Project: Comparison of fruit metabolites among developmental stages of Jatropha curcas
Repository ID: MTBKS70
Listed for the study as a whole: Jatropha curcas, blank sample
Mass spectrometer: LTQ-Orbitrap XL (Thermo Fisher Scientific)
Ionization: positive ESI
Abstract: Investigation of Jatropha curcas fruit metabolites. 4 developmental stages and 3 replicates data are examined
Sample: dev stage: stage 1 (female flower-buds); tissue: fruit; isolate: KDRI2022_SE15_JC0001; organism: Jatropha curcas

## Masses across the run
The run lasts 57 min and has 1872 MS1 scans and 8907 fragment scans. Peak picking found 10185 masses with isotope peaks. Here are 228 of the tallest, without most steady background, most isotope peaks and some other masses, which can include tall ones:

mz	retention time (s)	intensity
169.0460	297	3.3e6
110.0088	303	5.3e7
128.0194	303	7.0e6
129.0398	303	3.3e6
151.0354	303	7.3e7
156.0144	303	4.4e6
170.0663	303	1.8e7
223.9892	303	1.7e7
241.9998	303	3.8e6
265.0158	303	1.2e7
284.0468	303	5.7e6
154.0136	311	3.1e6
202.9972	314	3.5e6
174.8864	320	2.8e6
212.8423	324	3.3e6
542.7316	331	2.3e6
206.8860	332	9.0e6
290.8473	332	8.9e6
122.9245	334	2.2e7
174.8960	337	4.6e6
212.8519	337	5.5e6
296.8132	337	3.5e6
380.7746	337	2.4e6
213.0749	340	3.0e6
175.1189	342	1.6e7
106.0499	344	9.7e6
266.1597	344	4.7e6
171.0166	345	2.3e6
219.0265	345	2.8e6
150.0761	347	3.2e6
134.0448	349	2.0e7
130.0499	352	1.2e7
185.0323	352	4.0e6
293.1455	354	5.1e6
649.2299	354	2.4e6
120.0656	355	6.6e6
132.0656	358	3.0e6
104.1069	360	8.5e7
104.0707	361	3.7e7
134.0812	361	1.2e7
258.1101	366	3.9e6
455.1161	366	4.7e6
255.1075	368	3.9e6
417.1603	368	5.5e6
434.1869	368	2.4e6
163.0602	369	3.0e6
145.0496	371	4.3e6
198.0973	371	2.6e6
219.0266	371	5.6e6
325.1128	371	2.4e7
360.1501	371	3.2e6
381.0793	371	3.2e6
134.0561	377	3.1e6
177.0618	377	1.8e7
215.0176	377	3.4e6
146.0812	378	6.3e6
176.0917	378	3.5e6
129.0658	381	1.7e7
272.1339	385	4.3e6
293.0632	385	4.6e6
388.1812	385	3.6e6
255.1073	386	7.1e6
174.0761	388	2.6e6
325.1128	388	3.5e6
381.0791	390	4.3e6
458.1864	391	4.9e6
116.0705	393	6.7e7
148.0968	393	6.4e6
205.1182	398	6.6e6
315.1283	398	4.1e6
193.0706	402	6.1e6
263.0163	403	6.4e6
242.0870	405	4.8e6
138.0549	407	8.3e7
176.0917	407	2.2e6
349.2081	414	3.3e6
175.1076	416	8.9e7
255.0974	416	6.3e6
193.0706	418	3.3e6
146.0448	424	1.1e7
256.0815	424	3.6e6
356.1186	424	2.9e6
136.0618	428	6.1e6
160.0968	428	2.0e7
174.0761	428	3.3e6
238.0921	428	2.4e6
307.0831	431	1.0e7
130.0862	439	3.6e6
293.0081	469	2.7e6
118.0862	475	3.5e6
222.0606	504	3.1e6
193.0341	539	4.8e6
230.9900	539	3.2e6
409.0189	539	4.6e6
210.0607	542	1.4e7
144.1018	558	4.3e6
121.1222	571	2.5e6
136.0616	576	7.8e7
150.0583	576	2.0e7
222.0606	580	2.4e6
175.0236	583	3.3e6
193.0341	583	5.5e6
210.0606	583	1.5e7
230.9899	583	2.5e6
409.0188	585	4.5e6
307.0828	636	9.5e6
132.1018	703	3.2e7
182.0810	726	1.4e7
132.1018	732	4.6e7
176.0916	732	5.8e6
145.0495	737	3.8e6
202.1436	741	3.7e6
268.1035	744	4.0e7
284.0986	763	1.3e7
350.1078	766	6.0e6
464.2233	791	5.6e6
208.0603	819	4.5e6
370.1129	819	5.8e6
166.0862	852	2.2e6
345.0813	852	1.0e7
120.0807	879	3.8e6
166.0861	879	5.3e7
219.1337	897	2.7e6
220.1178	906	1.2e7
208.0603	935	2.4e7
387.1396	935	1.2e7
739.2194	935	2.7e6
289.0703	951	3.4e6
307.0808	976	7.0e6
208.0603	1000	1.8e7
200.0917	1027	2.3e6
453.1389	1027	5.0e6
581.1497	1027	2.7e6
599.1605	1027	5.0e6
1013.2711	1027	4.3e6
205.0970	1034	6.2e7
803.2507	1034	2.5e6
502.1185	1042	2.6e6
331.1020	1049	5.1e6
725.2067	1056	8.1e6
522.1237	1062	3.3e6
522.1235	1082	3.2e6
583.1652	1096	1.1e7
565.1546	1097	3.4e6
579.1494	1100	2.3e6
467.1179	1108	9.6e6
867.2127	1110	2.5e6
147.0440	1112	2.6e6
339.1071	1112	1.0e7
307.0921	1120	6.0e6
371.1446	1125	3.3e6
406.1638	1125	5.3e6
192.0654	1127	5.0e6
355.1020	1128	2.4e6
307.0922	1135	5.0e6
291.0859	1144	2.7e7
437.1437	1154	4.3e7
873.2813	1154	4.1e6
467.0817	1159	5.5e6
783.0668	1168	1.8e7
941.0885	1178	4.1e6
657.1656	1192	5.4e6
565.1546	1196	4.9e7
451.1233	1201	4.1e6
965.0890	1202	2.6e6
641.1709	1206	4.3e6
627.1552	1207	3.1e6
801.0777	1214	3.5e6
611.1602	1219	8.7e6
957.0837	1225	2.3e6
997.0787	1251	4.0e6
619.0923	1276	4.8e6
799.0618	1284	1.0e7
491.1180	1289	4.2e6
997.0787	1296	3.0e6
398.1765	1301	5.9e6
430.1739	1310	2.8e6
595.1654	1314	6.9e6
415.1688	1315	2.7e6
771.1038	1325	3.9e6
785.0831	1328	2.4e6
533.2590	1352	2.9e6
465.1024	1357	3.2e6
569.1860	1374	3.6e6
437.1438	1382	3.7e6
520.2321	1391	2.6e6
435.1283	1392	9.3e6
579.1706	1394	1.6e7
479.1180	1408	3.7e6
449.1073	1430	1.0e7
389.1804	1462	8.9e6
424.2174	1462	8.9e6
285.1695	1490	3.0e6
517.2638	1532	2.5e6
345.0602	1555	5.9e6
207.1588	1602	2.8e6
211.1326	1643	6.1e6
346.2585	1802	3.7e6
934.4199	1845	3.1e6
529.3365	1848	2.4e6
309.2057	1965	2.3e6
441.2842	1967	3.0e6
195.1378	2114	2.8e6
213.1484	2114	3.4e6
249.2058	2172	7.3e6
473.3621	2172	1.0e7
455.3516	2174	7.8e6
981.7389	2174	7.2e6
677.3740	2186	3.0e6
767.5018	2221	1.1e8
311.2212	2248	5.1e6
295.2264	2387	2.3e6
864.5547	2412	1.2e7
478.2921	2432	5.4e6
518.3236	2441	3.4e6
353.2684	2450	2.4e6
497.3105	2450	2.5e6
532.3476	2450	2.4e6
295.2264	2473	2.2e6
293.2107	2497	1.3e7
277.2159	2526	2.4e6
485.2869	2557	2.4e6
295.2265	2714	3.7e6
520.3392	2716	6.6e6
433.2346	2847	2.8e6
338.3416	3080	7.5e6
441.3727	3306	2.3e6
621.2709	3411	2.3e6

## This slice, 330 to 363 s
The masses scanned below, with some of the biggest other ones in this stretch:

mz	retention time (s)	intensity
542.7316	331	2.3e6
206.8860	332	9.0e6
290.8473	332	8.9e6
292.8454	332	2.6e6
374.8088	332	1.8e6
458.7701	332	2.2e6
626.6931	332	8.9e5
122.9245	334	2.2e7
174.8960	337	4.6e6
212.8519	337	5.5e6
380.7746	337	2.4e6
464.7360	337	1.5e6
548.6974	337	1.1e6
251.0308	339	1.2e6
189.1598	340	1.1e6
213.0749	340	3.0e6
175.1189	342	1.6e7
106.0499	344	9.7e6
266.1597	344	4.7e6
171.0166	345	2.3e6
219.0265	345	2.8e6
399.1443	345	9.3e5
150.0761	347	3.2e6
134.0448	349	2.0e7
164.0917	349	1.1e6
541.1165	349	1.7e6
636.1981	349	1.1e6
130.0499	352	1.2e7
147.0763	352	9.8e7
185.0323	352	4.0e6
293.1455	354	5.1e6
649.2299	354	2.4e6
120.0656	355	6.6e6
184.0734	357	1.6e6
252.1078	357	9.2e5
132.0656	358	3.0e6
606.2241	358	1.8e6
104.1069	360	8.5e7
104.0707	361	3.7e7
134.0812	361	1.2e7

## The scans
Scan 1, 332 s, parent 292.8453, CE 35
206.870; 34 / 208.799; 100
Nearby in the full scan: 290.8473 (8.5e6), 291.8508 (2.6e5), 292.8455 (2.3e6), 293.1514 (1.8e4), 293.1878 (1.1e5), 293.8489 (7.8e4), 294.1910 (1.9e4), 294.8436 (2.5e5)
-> Reads as inorganic or metal-containing ion. A better scan would help confirm this.

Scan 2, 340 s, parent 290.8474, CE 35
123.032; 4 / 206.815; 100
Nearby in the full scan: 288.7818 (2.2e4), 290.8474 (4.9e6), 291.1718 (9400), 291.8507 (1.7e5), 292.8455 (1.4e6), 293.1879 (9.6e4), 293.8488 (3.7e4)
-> Reads as inorganic or metal-containing ion.

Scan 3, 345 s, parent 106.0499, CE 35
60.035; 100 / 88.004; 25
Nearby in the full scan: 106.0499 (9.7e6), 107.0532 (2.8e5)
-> Best ion formula, uncertain: C3H8NO3+. A better scan would help confirm this. Some main peaks are unassigned, so the spectrum may be mixed.

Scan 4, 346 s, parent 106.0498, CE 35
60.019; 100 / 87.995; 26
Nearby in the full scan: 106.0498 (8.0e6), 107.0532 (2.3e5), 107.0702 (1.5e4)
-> Best ion formula, uncertain: C3H8NO3+. A better scan would help confirm this. Some main peaks are unassigned, so the spectrum may be mixed.

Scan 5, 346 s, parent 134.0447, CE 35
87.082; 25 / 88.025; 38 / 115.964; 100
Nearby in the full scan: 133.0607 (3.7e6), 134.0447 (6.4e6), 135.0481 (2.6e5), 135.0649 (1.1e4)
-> Best ion formula, uncertain: C4H8NO4+. A better scan would help confirm this. Some main peaks are unassigned, so the spectrum may be mixed.

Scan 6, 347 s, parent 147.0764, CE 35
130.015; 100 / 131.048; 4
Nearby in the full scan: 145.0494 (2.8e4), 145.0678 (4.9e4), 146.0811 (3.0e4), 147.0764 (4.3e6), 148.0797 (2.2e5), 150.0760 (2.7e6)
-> Best ion formula, uncertain: C5H11N2O3+. A better scan would help confirm this. Some main peaks are unassigned, so the spectrum may be mixed.

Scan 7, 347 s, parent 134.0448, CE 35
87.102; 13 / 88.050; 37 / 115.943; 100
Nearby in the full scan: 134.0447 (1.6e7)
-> Best ion formula, uncertain: C4H8NO4+. A better scan would help confirm this. Some main peaks are unassigned, so the spectrum may be mixed.

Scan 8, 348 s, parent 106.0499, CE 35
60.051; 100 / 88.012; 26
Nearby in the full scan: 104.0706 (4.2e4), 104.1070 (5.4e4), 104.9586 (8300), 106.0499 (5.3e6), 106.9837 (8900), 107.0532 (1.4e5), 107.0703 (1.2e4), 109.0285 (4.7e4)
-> Ion formula C3H8NO3+; adduct and structure open. Some main peaks are unassigned, so the spectrum may be mixed.

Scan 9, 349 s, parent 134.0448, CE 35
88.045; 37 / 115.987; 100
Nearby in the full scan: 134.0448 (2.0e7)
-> Best ion formula, uncertain: C4H8NO4+. A better scan would help confirm this. Some main peaks are unassigned, so the spectrum may be mixed.

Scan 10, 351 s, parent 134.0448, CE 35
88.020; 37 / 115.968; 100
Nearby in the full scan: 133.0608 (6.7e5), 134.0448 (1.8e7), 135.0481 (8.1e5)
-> Best ion formula, uncertain: C4H8NO4+. A better scan would help confirm this. Some main peaks are unassigned, so the spectrum may be mixed.

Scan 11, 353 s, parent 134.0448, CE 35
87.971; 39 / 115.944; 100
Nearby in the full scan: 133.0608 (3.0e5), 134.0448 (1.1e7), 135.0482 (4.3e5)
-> Best ion formula, uncertain: C4H8NO4+. A better scan would help confirm this. Some main peaks are unassigned, so the spectrum may be mixed.

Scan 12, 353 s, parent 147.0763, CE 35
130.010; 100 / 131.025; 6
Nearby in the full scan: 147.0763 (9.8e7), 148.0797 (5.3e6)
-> Best ion formula, uncertain: C5H11N2O3+. A better scan would help confirm this. Some main peaks are unassigned, so the spectrum may be mixed.

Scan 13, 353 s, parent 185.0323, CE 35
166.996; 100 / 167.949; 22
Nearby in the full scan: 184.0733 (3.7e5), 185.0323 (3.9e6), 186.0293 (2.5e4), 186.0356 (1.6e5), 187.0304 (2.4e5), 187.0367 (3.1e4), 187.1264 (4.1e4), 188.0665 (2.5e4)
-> Elutes with scan 6, and the two masses fit one molecule, C5H10N2O3, as [M+H]+ there and [M+K]+ here. So this ion is probably C5H10KN2O3+.

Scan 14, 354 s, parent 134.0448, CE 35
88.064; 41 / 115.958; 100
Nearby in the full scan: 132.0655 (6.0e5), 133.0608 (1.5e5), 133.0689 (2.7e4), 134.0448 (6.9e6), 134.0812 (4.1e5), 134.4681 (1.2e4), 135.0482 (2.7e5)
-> Best ion formula, uncertain: C4H8NO4+. A better scan would help confirm this. Some main peaks are unassigned, so the spectrum may be mixed.

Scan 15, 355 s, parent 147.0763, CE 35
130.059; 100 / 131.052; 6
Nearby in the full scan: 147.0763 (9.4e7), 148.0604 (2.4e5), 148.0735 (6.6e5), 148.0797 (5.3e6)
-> Best ion formula, uncertain: C5H11N2O3+. A better scan would help confirm this. Some main peaks are unassigned, so the spectrum may be mixed.

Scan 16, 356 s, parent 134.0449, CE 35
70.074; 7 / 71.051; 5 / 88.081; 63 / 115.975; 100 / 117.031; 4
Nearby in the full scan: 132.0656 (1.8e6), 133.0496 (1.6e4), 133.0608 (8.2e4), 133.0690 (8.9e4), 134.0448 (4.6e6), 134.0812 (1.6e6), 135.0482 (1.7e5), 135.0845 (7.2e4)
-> Best ion formula, uncertain: C4H8NO4+. A better scan would help confirm this. Some main peaks are unassigned, so the spectrum may be mixed.

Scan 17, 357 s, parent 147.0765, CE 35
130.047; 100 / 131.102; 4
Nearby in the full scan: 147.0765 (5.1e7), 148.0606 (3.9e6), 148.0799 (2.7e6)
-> Best ion formula, uncertain: C5H11N2O3+.

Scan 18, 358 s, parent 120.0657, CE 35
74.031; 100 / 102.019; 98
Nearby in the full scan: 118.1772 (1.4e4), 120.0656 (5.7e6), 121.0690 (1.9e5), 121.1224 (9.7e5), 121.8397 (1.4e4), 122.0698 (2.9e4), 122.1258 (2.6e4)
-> Best ion formula, uncertain: C4H10NO3+. A better scan would help confirm this. Some main peaks are unassigned, so the spectrum may be mixed.

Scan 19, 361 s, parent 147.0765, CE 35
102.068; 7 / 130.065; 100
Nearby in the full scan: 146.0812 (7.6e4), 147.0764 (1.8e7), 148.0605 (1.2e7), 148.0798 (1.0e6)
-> Best ion formula, uncertain: C5H11N2O3+. A better scan would help confirm this. Some main peaks are unassigned, so the spectrum may be mixed.

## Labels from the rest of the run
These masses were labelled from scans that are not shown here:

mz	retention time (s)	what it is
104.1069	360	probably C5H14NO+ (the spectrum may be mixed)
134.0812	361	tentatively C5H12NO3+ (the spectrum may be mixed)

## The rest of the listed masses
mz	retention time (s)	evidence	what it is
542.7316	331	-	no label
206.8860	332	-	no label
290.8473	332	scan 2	probably an inorganic or metal-containing ion
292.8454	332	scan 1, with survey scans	probably an isotope peak of 290.8473
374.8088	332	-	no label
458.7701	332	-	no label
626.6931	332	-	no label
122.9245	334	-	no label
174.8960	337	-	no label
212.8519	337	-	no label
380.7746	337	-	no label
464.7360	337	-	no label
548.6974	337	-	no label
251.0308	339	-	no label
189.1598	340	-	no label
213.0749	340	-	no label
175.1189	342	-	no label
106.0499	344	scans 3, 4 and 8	tentatively C3H8NO3+ (the spectrum may be mixed)
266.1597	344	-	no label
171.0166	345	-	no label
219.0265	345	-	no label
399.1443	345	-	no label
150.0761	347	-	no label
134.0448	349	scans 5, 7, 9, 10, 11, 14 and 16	tentatively C4H8NO4+ (the spectrum may be mixed)
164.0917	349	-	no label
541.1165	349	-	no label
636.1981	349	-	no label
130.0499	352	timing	probably [M+H-NH3]+ of the molecule that gives 147.0763 (tentatively C5H10N2O3)
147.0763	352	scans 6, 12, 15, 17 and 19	tentatively C5H11N2O3+ (the spectrum may be mixed), which with 185.0323, 293.1455 and 130.0499 fits [M+H]+ of C5H10N2O3
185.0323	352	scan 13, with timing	probably [M+K]+ of the molecule that gives 147.0763 (tentatively C5H10N2O3)
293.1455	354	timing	probably [2M+H]+ of the molecule that gives 147.0763 (tentatively C5H10N2O3)
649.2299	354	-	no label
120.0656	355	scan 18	tentatively C4H10NO3+ (the spectrum may be mixed)
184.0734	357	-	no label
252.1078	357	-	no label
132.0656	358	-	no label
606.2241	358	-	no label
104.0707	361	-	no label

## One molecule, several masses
- At 352 s, 4 masses probably come from one molecule, C5H10N2O3: 147.0763 [M+H]+, 185.0323 [M+K]+, 293.1455 [2M+H]+ and 130.0499 [M+H-NH3]+.